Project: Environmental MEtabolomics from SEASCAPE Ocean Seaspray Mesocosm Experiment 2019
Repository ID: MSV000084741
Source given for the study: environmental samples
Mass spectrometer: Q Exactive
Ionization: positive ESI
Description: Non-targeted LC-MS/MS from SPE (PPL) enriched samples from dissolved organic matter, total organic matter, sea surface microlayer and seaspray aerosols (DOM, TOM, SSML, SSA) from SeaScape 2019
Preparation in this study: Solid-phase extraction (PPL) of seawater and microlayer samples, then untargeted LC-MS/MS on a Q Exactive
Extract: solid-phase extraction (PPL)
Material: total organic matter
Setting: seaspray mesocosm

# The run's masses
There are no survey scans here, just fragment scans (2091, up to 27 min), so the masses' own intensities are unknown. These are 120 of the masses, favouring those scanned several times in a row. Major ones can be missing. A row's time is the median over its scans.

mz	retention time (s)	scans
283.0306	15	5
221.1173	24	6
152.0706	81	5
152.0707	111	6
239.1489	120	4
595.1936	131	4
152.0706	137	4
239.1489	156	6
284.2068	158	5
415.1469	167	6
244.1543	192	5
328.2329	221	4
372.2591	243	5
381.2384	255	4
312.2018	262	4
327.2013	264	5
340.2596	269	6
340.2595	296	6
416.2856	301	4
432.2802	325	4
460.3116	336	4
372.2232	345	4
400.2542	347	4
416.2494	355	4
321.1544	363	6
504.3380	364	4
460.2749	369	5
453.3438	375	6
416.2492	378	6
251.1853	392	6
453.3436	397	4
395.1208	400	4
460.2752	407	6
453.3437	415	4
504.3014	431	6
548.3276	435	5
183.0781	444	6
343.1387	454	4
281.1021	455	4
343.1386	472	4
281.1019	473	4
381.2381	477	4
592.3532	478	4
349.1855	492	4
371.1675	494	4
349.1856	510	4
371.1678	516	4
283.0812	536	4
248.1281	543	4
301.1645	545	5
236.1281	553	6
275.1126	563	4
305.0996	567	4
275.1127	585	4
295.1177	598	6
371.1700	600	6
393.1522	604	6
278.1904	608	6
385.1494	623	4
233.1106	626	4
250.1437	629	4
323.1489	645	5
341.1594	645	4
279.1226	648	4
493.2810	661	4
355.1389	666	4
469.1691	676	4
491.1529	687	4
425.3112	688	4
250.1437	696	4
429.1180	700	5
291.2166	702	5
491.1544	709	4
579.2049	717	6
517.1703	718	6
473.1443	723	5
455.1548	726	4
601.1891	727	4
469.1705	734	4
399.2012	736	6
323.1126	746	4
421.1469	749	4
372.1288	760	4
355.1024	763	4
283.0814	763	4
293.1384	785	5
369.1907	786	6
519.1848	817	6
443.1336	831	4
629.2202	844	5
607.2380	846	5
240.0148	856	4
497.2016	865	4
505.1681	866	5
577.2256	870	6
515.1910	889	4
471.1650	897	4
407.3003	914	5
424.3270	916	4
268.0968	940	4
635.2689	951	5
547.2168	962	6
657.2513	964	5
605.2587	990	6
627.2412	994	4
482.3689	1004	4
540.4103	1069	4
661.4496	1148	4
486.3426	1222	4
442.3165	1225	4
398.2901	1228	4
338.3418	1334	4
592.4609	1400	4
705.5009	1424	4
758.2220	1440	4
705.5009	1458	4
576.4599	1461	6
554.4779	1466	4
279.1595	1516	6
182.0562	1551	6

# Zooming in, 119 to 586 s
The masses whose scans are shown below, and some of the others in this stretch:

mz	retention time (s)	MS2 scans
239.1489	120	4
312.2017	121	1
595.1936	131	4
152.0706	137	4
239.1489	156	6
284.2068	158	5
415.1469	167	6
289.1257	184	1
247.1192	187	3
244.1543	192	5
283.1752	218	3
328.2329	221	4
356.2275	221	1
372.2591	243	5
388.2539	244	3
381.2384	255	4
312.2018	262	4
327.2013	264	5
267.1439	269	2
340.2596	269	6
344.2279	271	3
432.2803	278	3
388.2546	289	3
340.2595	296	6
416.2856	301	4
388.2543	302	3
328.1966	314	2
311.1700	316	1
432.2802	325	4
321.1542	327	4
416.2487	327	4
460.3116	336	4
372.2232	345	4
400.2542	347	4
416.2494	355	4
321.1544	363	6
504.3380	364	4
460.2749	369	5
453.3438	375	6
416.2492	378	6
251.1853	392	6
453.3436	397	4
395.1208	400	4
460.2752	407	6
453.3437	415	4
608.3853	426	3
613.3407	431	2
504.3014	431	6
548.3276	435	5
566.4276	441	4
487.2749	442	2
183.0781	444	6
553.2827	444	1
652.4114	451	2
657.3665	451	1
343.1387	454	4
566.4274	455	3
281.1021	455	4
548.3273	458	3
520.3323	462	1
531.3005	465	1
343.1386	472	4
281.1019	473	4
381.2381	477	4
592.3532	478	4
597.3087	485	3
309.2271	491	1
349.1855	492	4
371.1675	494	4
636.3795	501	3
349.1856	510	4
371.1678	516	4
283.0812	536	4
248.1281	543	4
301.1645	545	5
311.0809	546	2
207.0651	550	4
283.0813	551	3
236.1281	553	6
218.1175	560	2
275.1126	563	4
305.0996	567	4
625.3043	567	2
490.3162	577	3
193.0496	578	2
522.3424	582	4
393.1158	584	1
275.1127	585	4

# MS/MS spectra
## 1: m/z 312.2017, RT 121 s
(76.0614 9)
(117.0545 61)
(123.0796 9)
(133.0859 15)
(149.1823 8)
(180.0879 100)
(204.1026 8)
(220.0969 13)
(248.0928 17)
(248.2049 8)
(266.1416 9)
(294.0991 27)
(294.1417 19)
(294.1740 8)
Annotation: Fragments with one fitting formula: 133.0859 C6H13O3+.

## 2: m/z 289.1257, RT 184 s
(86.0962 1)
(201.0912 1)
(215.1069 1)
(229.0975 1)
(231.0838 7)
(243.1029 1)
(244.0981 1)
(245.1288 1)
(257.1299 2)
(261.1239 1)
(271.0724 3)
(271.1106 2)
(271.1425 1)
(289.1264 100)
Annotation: Fragments with one fitting formula: 86.0962 C5H12N+.

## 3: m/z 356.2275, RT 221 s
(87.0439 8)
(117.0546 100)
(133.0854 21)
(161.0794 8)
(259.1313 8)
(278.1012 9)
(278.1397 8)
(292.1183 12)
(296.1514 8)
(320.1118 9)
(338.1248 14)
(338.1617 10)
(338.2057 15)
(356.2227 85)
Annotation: Fragments with one fitting formula: 117.0546 C5H9O3+, 87.0439 C4H7O2+.

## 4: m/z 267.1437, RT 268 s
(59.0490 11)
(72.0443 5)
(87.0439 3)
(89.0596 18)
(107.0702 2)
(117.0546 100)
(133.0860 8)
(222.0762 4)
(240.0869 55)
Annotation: C11H23O7+; most likely C11H22O7 as [M+H]+. No structure assigned. (p = 0.95). Class: Carboxylic acids and derivatives.
Assigned peaks: 59.0490: C3H7O+ | 89.0596: C4H9O2+ loss of C7H14O5 | 117.0546: C5H9O3+ loss of C6H14O4 | 133.0860: C6H13O3+ loss of C5H10O4
Ranked candidates for C11H22O7 [M+H]+: 0.26 COC(=O)COCCOCCOCCOCCO | 0.74 none of these

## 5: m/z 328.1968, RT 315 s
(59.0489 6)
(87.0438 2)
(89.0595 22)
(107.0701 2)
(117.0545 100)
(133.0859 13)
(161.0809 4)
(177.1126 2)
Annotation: Likely COC(=O)COCCOCCOCCOCCOCCO (C13H26O8, [M+NH4]+). (p = 0.72). Class: Carboxylic acids and derivatives.
Assigned peaks: 59.0489: C3H7O+ | 89.0595: C4H9O2+ from *CCOCCO | 117.0545: C5H9O3+ | 133.0859: C6H13O3+ from *CCOCCOCCO
Ranked candidates for C13H26O8 [M+NH4]+: 0.72 COC(=O)COCCOCCOCCOCCOCCO | 0.28 none of these

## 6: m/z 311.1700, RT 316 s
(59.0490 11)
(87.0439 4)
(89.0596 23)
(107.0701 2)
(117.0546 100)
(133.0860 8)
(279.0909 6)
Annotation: Elutes with scan 5, and the two masses fit one molecule, C13H26O8, as [M+NH4]+ there and [M+H]+ here. Tentatively COC(=O)COCCOCCOCCOCCOCCO or a related isomer (C13H26O8, [M+H]+). (p = 0.52). Class: Carboxylic acids and derivatives.
Assigned peaks: 59.0490: C3H7O+ | 87.0439: C4H7O2+ | 89.0596: C4H9O2+ | 117.0546: C5H9O3+ loss of C8H18O5 | 133.0860: C6H13O3+ loss of C7H14O5
Ranked candidates for C13H26O8 [M+H]+: 0.38 COC(=O)COCCOCCOCCOCCOCCO | 0.62 none of these

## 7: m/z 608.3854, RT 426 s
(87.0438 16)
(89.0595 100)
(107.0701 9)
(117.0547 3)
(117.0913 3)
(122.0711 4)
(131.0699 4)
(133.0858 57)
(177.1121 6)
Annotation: C26H54O14, seen as [M+NH4]+; assigned to HO-PEG13-OH, OCCOCCOCCOCCOCCOCCOCCOCCOCCOCCOCCOCCOCCO. (p = 0.97). Class: Organooxygen compounds.
Assigned peaks: 87.0438: C4H7O2+ | 89.0595: C4H9O2+ from *CCOCCO | 107.0701: C4H11O3+ from *OCCOCCO | 133.0858: C6H13O3+ from *CCOCCOCCO | 177.1121: C8H17O4+ from *CCOCCOCCOCCO
Ranked candidates for C26H54O14 [M+NH4]+: 0.97 HO-PEG13-OH, OCCOCCOCCOCCOCCOCCOCCOCCOCCOCCOCCOCCOCCO | 0.03 none of these

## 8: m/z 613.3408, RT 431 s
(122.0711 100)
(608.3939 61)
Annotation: Appears at about the same time as scan 7, and together they fit one molecule, C26H54O14, as [M+NH4]+ there and [M+Na]+ here. C26H54O14, seen as [M+Na]+; assigned to HO-PEG13-OH, OCCOCCOCCOCCOCCOCCOCCOCCOCCOCCOCCOCCOCCO. (p = 0.91) Class: Organooxygen compounds. This ion alone may not settle the call.

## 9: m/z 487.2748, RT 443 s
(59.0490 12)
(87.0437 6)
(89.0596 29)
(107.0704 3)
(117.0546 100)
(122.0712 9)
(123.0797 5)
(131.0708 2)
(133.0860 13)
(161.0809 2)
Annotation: Tentatively COC(=O)COCCOCCOCCOCCOCCOCCOCCOCCOCCO (C21H42O12, [M+H]+). (p = 0.63). Class: Carboxylic acids and derivatives.
Assigned peaks: 59.0490: C3H7O+ | 87.0437: C4H7O2+ | 89.0596: C4H9O2+ | 117.0546: C5H9O3+ | 123.0797: C8H11O+ | 133.0860: C6H13O3+
Ranked candidates for C21H42O12 [M+H]+: 0.63 COC(=O)COCCOCCOCCOCCOCCOCCOCCOCCOCCO | 0.07 O=C(O)CCOCCOCCOCCOCCOCCOCCOCCOCCOCCO | 0.30 none of these

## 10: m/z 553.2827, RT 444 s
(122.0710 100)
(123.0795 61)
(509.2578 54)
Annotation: Tentatively COC(=O)COCCOCCOCCOCCOCCOCCOCCOCCOCCOCCO or a related isomer (C23H46O13, [M+Na]+). This ion alone may not settle the call. (p = 0.50).
Assigned peaks: 123.0795: C8H11O+

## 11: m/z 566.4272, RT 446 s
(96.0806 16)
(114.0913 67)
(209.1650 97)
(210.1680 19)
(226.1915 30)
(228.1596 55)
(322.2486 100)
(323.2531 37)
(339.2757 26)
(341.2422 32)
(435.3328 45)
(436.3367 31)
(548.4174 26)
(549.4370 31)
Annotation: Ion formula probably C30H56N5O5+. (p = 0.64).
Assigned peaks: 96.0806: C6H10N+ | 114.0913: C6H12NO+ | 209.1650: C12H21N2O+ | 226.1915: C12H24N3O+ | 228.1596: C12H22NO3+ | 322.2486: C18H32N3O2+ | 339.2757: C18H35N4O2+ | 341.2422: C16H31N5O3+• | 435.3328: C24H43N4O3+ loss of C6H13NO2 | 548.4174: C30H54N5O4+ loss of H2O
Ranked candidates for C30H55N5O5 [M+H]+: 0.11 O=C1CCCCCNC(=O)CCCCCNC(=O)CCCCCNC(=O)CCCCCNC(=O)CCCCCN1 | 0.07 N#CCCCCCNC(=O)CCCCCNC(=O)CCCCCNC(=O)CCCCCNC(=O)CCCCCO (in silico) | 0.82 none of these

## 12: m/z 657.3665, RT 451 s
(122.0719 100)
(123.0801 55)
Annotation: Likely HO-PEG14-OH, OCCOCCOCCOCCOCCOCCOCCOCCOCCOCCOCCOCCOCCOCCO (C28H58O15, [M+Na]+). (p = 0.80). Class: Organooxygen compounds. This ion alone may not settle the call.
Assigned peaks: 122.0719: C8H10O+• | 123.0801: C8H11O+

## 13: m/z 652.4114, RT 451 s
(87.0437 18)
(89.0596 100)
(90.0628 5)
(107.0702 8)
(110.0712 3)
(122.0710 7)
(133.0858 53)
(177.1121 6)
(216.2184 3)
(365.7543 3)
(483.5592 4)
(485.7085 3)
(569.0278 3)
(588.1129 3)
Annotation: Comes out with scan 12, and the two masses fit one molecule, C28H58O15, as [M+Na]+ there and [M+NH4]+ here. That would make the ion C28H62NO15+.
Assigned peaks: 87.0437: C4H7O2+ | 89.0596: C4H9O2+ | 107.0702: C4H11O3+ | 133.0858: C6H13O3+ | 177.1121: C8H17O4+

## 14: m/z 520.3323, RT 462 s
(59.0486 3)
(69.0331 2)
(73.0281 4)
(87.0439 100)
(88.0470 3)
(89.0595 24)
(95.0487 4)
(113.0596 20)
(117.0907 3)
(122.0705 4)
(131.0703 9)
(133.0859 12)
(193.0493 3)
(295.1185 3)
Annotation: Tentatively undecaethylene glycol, OCCOCCOCCOCCOCCOCCOCCOCCOCCOCCOCCO (C22H46O12, [M+NH4]+). (p = 0.69). Class: Organooxygen compounds.
Assigned peaks: 87.0439: C4H7O2+ | 89.0595: C4H9O2+ | 113.0596: C6H9O2+ | 131.0703: C6H11O3+ | 133.0859: C6H13O3+
Ranked candidates for C22H46O12 [M+NH4]+: 0.69 undecaethylene glycol, OCCOCCOCCOCCOCCOCCOCCOCCOCCOCCOCCO | 0.31 none of these

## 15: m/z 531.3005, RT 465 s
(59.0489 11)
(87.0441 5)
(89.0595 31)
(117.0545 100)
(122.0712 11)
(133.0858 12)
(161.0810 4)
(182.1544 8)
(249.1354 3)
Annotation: Tentatively COC(=O)COCCOCCOCCOCCOCCOCCOCCOCCOCCOCCO (C23H46O13, [M+H]+). (p = 0.67). Class: Carboxylic acids and derivatives.
Assigned peaks: 59.0489: C3H7O+ | 87.0441: C4H7O2+ | 89.0595: C4H9O2+ | 117.0545: C5H9O3+ | 133.0858: C6H13O3+
Ranked candidates for C23H46O13 [M+H]+: 0.67 COC(=O)COCCOCCOCCOCCOCCOCCOCCOCCOCCOCCO | 0.03 O=C(O)CCOCCOCCOCCOCCOCCOCCOCCOCCOCCOCCO | 0.30 none of these

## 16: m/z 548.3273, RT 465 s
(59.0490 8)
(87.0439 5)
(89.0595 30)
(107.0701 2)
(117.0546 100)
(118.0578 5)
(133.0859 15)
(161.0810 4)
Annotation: Likely COC(=O)COCCOCCOCCOCCOCCOCCOCCOCCOCCOCCO (C23H46O13, [M+NH4]+). (p = 0.73). Class: Carboxylic acids and derivatives.
Assigned peaks: 59.0490: C3H7O+ | 87.0439: C4H7O2+ | 89.0595: C4H9O2+ from *CCOCCO | 117.0546: C5H9O3+ | 133.0859: C6H13O3+ from *CCOCCOCCO | 161.0810: C7H13O4+
Ranked candidates for C23H46O13 [M+NH4]+: 0.73 COC(=O)COCCOCCOCCOCCOCCOCCOCCOCCOCCOCCO | 0.04 O=C(O)CCOCCOCCOCCOCCOCCOCCOCCOCCOCCOCCO | 0.23 none of these

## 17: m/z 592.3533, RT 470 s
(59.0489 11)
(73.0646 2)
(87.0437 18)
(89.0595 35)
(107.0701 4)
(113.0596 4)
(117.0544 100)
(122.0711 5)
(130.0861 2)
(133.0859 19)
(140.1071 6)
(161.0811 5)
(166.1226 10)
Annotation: Likely COC(=O)COCCOCCOCCOCCOCCOCCOCCOCCOCCOCCOCCO (C25H50O14, [M+NH4]+). (p = 0.71). Class: Carboxylic acids and derivatives.
Assigned peaks: 59.0489: C3H7O+ | 87.0437: C4H7O2+ | 89.0595: C4H9O2+ from *CCOCCO | 117.0544: C5H9O3+ | 133.0859: C6H13O3+ from *CCOCCOCCO | 161.0811: C7H13O4+ | 166.1226: C10H16NO+
Ranked candidates for C25H50O14 [M+NH4]+: 0.71 COC(=O)COCCOCCOCCOCCOCCOCCOCCOCCOCCOCCOCCO | 0.29 none of these

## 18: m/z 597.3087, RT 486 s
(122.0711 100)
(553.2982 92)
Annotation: Tentatively COC(=O)COCCOCCOCCOCCOCCOCCOCCOCCOCCOCCOCCO (C25H50O14, [M+Na]+). (p = 0.69) Class: Carboxylic acids and derivatives. This ion alone may not settle the call.

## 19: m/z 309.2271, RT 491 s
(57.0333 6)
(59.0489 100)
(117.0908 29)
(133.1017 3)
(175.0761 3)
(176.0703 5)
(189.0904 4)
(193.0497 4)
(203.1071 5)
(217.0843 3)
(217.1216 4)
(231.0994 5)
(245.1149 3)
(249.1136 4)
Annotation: Tentatively PPG (5), CC(O)COC(C)COC(C)COC(C)COC(C)CO (C15H32O6, [M+H]+). (p = 0.56). Class: Organooxygen compounds. This scan alone may not settle the call.
Assigned peaks: 57.0333: C3H5O+ | 59.0489: C3H7O+ | 117.0908: C6H13O2+ loss of C9H20O4
Ranked candidates for C15H32O6 [M+H]+: 0.56 PPG (5), CC(O)COC(C)COC(C)COC(C)COC(C)CO | 0.05 CC(O)COC(C)COCC(C)OCC(C)OCC(C)O | 0.39 none of these

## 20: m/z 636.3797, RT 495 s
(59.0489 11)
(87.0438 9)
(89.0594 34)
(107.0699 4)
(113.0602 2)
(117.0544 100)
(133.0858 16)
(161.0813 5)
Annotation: Likely COC(=O)COCCOCCOCCOCCOCCOCCOCCOCCOCCOCCOCCOCCO (C27H54O15, [M+NH4]+). (p = 0.74). Class: Carboxylic acids and derivatives.
Assigned peaks: 59.0489: C3H7O+ | 87.0438: C4H7O2+ | 89.0594: C4H9O2+ from *CCOCCO | 117.0544: C5H9O3+ | 133.0858: C6H13O3+ from *CCOCCOCCO | 161.0813: C7H13O4+
Ranked candidates for C27H54O15 [M+NH4]+: 0.74 COC(=O)COCCOCCOCCOCCOCCOCCOCCOCCOCCOCCOCCOCCO | 0.06 O=C(O)CCOCCOCCOCCOCCOCCOCCOCCOCCOCCOCCOCCOCCO | 0.20 none of these

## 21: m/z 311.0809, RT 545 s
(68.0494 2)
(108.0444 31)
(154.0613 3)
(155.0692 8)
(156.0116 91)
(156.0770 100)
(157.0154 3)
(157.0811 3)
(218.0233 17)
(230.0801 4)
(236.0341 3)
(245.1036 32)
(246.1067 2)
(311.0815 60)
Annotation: Level 2: Sulfadimethoxine | C12H14N4O4S | [M+H]+ | COc1cc(NS(=O)(=O)c2ccc(N)cc2)nc(OC)n1 A positional isomer or stereoisomer could give the same spectrum. Class: Benzene and substituted derivatives.
Assigned peaks: 108.0444: C6H6NO+ | 154.0613: C6H8N3O2+ from *Nc1cc(OC)nc(OC)n1 | 156.0116: C6H6NO2S+ from *S(=O)(=O)c1ccc(N)cc1 | 156.0770: C6H10N3O2+ from *Nc1cc(OC)nc(OC)n1 | 218.0233: C6H8N3O4S+ from *S(=O)(=O)Nc1cc(OC)nc(OC)n1 | 245.1036: C12H13N4O2+ loss of H2O2S | 311.0815: C12H15N4O4S+ precursor

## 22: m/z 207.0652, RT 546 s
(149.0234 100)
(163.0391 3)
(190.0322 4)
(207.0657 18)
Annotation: The ion is C11H11O4+. (p = 0.99). Class: Benzene and substituted derivatives.
Assigned peaks: 149.0234: C8H5O3+ loss of C3H6O | 207.0657: C11H11O4+ precursor

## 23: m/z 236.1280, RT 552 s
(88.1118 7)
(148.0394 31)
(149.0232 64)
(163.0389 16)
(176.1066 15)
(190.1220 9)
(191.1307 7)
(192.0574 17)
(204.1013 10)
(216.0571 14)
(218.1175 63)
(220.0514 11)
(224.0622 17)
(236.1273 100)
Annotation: C13H18NO3+; most likely C13H17NO3 as [M+H]+. No structure assigned. (p = 0.94). Class: Benzene and substituted derivatives.
Assigned peaks: 88.1118: C5H14N+ loss of C8H4O3 | 148.0394: C8H6NO2+ loss of C5H12O | 149.0232: C8H5O3+ loss of C5H13N | 163.0389: C9H7O3+ loss of C4H11N | 176.1066: C11H14NO+ loss of C2H4O2 | 190.1220: C12H16NO+ loss of CH2O2 | 191.1307: C12H17NO+• | 204.1013: C12H14NO2+ loss of CH4O | 218.1175: C13H16NO2+ loss of H2O | 236.1273: C13H18NO3+ precursor
Ranked candidates for C13H17NO3 [M+H]+: 0.19 2-(2-methylbutylcarbamoyl)benzoic acid, CCC(C)CNC(=O)c1ccccc1C(=O)O | 0.05 2-(3-methylbutylcarbamoyl)benzoic acid, CC(C)CCNC(=O)c1ccccc1C(=O)O | 0.76 none of these

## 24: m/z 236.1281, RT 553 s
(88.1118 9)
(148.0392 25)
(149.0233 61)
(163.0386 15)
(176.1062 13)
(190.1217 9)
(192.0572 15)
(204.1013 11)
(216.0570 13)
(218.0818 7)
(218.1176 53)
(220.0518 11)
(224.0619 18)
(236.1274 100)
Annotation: C13H18NO3+; most likely C13H17NO3 as [M+H]+. No structure assigned. (p = 0.94). Class: Benzene and substituted derivatives.
Assigned peaks: 88.1118: C5H14N+ loss of C8H4O3 | 148.0392: C8H6NO2+ loss of C5H12O | 149.0233: C8H5O3+ loss of C5H13N | 163.0386: C9H7O3+ loss of C4H11N | 176.1062: C11H14NO+ loss of C2H4O2 | 190.1217: C12H16NO+ loss of CH2O2 | 204.1013: C12H14NO2+ loss of CH4O | 218.1176: C13H16NO2+ loss of H2O | 236.1274: C13H18NO3+ precursor
Ranked candidates for C13H17NO3 [M+H]+: 0.19 2-(2-methylbutylcarbamoyl)benzoic acid, CCC(C)CNC(=O)c1ccccc1C(=O)O | 0.05 2-(3-methylbutylcarbamoyl)benzoic acid, CC(C)CCNC(=O)c1ccccc1C(=O)O | 0.76 none of these

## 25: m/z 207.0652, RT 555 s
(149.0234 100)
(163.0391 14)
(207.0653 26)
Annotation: The ion is C11H11O4+. (p = 0.99).
Assigned peaks: 149.0234: C8H5O3+ loss of C3H6O | 163.0391: C9H7O3+ loss of C2H4O | 207.0653: C11H11O4+ precursor

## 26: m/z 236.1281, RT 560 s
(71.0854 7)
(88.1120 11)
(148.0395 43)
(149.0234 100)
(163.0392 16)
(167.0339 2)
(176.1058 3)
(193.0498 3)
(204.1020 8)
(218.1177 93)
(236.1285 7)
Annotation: C13H18NO3+; most likely C13H17NO3 as [M+H]+. No structure assigned. (p = 1.00). Class: Benzene and substituted derivatives.
Assigned peaks: 71.0854: C5H11+ loss of C8H7NO3 | 88.1120: C5H14N+ loss of C8H4O3 | 148.0395: C8H6NO2+ loss of C5H12O | 149.0234: C8H5O3+ loss of C5H13N | 163.0392: C9H7O3+ loss of C4H11N | 204.1020: C12H14NO2+ loss of CH4O | 218.1177: C13H16NO2+ loss of H2O | 236.1285: C13H18NO3+ precursor
Ranked candidates for C13H17NO3 [M+H]+: 0.20 2-(2-methylbutylcarbamoyl)benzoic acid, CCC(C)CNC(=O)c1ccccc1C(=O)O | 0.05 2-(3-methylbutylcarbamoyl)benzoic acid, CC(C)CCNC(=O)c1ccccc1C(=O)O | 0.75 none of these

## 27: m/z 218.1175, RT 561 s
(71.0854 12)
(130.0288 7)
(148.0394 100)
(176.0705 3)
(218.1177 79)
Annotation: The ion is C13H16NO2+. (p = 1.00).
Assigned peaks: 71.0854: C5H11+ loss of C8H5NO2 | 148.0394: C8H6NO2+ loss of C5H10 | 218.1177: C13H16NO2+ precursor

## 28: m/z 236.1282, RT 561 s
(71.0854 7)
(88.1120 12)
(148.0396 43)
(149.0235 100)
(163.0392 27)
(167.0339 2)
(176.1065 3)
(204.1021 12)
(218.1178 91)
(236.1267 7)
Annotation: C13H18NO3+; most likely C13H17NO3 as [M+H]+. No structure assigned. (p = 1.00). Class: Benzene and substituted derivatives.
Assigned peaks: 71.0854: C5H11+ loss of C8H7NO3 | 88.1120: C5H14N+ loss of C8H4O3 | 148.0396: C8H6NO2+ loss of C5H12O | 149.0235: C8H5O3+ loss of C5H13N | 163.0392: C9H7O3+ loss of C4H11N | 204.1021: C12H14NO2+ loss of CH4O | 218.1178: C13H16NO2+ loss of H2O | 236.1267: C13H18NO3+ precursor
Ranked candidates for C13H17NO3 [M+H]+: 0.20 2-(2-methylbutylcarbamoyl)benzoic acid, CCC(C)CNC(=O)c1ccccc1C(=O)O | 0.05 2-(3-methylbutylcarbamoyl)benzoic acid, CC(C)CCNC(=O)c1ccccc1C(=O)O | 0.75 none of these

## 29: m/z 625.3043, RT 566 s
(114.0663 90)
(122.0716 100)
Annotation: C26H50NaO15+; most likely C26H50O15 as [M+Na]+. No structure assigned. (p = 0.92). Class: Carboxylic acids and derivatives. This ion alone may not settle the call.
Assigned peaks: 122.0716: C8H10O+•

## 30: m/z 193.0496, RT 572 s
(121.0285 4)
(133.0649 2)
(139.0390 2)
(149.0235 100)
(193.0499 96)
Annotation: The ion is C10H9O4+. (p = 0.98).
Assigned peaks: 121.0285: C7H5O2+ loss of C3H4O2 | 149.0235: C8H5O3+ loss of C2H4O | 193.0499: C10H9O4+ precursor

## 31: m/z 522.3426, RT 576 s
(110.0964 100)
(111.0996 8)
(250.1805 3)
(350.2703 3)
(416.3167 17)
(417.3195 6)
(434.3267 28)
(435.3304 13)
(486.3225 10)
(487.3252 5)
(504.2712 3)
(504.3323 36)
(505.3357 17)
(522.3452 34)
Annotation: Ion formula probably C29H48NO7+. (p = 0.70).
Assigned peaks: 110.0964: C7H12N+ | 416.3167: C26H42NO3+ loss of C3H6O4 | 434.3267: C26H44NO4+ loss of C3H4O3 | 486.3225: C29H44NO5+ loss of 2 H2O | 504.3323: C29H46NO6+ loss of H2O | 522.3452: C29H48NO7+ precursor

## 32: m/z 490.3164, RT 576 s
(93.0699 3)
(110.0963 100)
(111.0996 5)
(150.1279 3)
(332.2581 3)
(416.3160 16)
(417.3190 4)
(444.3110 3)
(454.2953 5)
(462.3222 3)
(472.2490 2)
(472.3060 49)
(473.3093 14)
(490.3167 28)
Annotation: The ion is C28H44NO6+. (p = 1.00).
Assigned peaks: 110.0963: C7H12N+ | 416.3160: C26H42NO3+ loss of C2H2O3 | 454.2953: C28H40NO4+ loss of 2 H2O | 472.3060: C28H42NO5+ loss of H2O | 490.3167: C28H44NO6+ precursor

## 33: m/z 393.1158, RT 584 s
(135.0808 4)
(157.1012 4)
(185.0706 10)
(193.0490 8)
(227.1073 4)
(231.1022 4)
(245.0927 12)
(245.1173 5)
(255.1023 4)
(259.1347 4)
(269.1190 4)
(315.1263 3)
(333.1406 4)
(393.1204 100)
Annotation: Fragments with one fitting formula: 157.1012 C12H13+, 135.0808 C9H11O+.

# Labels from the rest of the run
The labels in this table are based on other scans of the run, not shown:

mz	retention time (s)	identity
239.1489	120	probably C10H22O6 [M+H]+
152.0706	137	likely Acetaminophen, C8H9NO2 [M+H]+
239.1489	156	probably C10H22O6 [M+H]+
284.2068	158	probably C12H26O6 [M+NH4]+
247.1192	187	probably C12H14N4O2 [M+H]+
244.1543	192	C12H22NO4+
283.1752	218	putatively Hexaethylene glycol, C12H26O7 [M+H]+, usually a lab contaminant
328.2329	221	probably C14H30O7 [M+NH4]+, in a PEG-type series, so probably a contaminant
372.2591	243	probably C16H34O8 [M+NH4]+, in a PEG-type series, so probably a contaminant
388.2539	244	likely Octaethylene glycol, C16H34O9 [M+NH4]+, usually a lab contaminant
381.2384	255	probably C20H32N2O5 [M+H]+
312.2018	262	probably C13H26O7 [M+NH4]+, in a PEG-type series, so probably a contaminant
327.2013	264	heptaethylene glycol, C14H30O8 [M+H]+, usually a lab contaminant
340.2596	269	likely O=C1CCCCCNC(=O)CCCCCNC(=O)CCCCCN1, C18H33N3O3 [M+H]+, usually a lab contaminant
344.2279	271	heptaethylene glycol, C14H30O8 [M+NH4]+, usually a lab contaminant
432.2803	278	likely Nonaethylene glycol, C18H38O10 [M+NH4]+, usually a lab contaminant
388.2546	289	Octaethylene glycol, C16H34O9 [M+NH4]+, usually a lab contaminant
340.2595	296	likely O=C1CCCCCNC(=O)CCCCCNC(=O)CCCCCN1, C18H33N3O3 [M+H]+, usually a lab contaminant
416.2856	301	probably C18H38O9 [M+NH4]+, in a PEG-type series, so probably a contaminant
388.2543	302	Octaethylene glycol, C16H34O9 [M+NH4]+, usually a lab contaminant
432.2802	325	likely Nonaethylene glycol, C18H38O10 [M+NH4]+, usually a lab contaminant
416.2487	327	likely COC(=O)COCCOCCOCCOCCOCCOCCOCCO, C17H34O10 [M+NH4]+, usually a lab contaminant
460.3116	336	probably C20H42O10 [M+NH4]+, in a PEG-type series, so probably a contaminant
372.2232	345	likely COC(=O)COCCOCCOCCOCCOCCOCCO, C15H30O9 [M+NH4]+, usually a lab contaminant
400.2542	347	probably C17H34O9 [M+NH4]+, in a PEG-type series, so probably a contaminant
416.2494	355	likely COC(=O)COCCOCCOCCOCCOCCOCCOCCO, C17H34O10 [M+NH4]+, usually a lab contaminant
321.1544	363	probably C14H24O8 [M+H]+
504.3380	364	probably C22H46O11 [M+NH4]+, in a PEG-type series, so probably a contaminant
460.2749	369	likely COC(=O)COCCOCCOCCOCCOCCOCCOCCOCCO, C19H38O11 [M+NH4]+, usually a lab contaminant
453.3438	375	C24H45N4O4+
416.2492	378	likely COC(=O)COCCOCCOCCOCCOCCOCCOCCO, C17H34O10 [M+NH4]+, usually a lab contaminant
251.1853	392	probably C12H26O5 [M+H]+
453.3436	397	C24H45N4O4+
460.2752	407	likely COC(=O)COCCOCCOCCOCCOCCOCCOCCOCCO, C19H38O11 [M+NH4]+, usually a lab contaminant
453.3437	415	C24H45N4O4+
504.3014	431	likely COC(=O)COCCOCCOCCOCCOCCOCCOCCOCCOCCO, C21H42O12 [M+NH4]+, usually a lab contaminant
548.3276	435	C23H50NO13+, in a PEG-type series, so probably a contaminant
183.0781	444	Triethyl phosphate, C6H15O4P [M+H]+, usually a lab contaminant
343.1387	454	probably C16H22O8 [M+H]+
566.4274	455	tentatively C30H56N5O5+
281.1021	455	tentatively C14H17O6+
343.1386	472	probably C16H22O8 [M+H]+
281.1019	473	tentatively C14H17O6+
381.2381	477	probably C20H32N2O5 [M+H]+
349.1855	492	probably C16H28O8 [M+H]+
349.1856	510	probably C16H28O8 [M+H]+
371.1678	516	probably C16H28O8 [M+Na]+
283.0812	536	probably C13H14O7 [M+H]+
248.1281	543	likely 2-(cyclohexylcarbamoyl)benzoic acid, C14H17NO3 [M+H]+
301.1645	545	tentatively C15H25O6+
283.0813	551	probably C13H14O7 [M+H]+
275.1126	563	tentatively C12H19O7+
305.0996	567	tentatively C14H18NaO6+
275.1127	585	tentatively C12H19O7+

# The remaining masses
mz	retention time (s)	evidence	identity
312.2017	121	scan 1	unassigned
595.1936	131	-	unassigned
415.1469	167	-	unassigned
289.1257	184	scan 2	unassigned
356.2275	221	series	probably a PEG-type polymer or detergent, one of a series 44.026 Da apart in neutral mass
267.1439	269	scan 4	probably C11H22O7 [M+H]+
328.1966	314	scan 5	likely COC(=O)COCCOCCOCCOCCOCCO, C13H26O8 [M+NH4]+, usually a lab contaminant
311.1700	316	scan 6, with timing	probably [M+H]+ of the molecule that gives 328.1966 (likely COC(=O)COCCOCCOCCOCCOCCO), usually a lab contaminant
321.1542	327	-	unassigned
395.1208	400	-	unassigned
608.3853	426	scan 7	HO-PEG13-OH, C26H54O14 [M+NH4]+, usually a lab contaminant
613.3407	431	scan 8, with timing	probably [M+Na]+ of the molecule that gives 608.3853 (HO-PEG13-OH), usually a lab contaminant
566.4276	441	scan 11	tentatively C30H56N5O5+
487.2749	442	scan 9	tentatively COC(=O)COCCOCCOCCOCCOCCOCCOCCOCCOCCO, C21H42O12 [M+H]+, usually a lab contaminant
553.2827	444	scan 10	tentatively COC(=O)COCCOCCOCCOCCOCCOCCOCCOCCOCCOCCO or an isomer, C23H46O13 [M+Na]+, usually a lab contaminant
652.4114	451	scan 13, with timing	probably [M+NH4]+ of the molecule that gives 657.3665 (likely HO-PEG14-OH), usually a lab contaminant
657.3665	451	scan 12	likely HO-PEG14-OH, C28H58O15 [M+Na]+, usually a lab contaminant
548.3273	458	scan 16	likely COC(=O)COCCOCCOCCOCCOCCOCCOCCOCCOCCOCCO, C23H46O13 [M+NH4]+, usually a lab contaminant
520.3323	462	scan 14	tentatively undecaethylene glycol, C22H46O12 [M+NH4]+, usually a lab contaminant
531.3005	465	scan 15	tentatively COC(=O)COCCOCCOCCOCCOCCOCCOCCOCCOCCOCCO, C23H46O13 [M+H]+, usually a lab contaminant
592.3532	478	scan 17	likely COC(=O)COCCOCCOCCOCCOCCOCCOCCOCCOCCOCCOCCO, C25H50O14 [M+NH4]+, usually a lab contaminant
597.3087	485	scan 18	tentatively COC(=O)COCCOCCOCCOCCOCCOCCOCCOCCOCCOCCOCCO, C25H50O14 [M+Na]+, usually a lab contaminant
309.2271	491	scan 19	tentatively PPG (5), C15H32O6 [M+H]+, usually a lab contaminant
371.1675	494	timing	probably [M+Na]+ of the molecule that gives 349.1855 (C16H28O8)
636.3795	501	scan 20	likely COC(=O)COCCOCCOCCOCCOCCOCCOCCOCCOCCOCCOCCOCCO, C27H54O15 [M+NH4]+, usually a lab contaminant
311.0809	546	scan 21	putatively Sulfadimethoxine, C12H14N4O4S [M+H]+, often an added standard
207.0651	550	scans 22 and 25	C11H11O4+
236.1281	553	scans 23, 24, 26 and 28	probably C13H17NO3 [M+H]+
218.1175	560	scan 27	C13H16NO2+
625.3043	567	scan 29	probably C26H50O15 [M+Na]+
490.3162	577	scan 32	C28H44NO6+
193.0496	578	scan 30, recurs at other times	C10H9O4+ (perhaps background, or a peak's tail)
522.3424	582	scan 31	tentatively C29H48NO7+
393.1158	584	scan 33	unassigned

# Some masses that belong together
- At 314 s, 2 masses probably come from one molecule, likely COC(=O)COCCOCCOCCOCCOCCO (C13H26O8), usually a lab contaminant: 328.1966 [M+NH4]+ and 311.1700 [M+H]+.
- At 426 s, 2 masses probably come from one molecule, HO-PEG13-OH (C26H54O14), usually a lab contaminant: 608.3853 [M+NH4]+ and 613.3407 [M+Na]+.
- At 451 s, 2 masses probably come from one molecule, likely HO-PEG14-OH (C28H58O15), usually a lab contaminant: 657.3665 [M+Na]+ and 652.4114 [M+NH4]+.
- At 492 s, 2 masses probably come from one molecule, C16H28O8: 349.1855 [M+H]+ and 371.1675 [M+Na]+.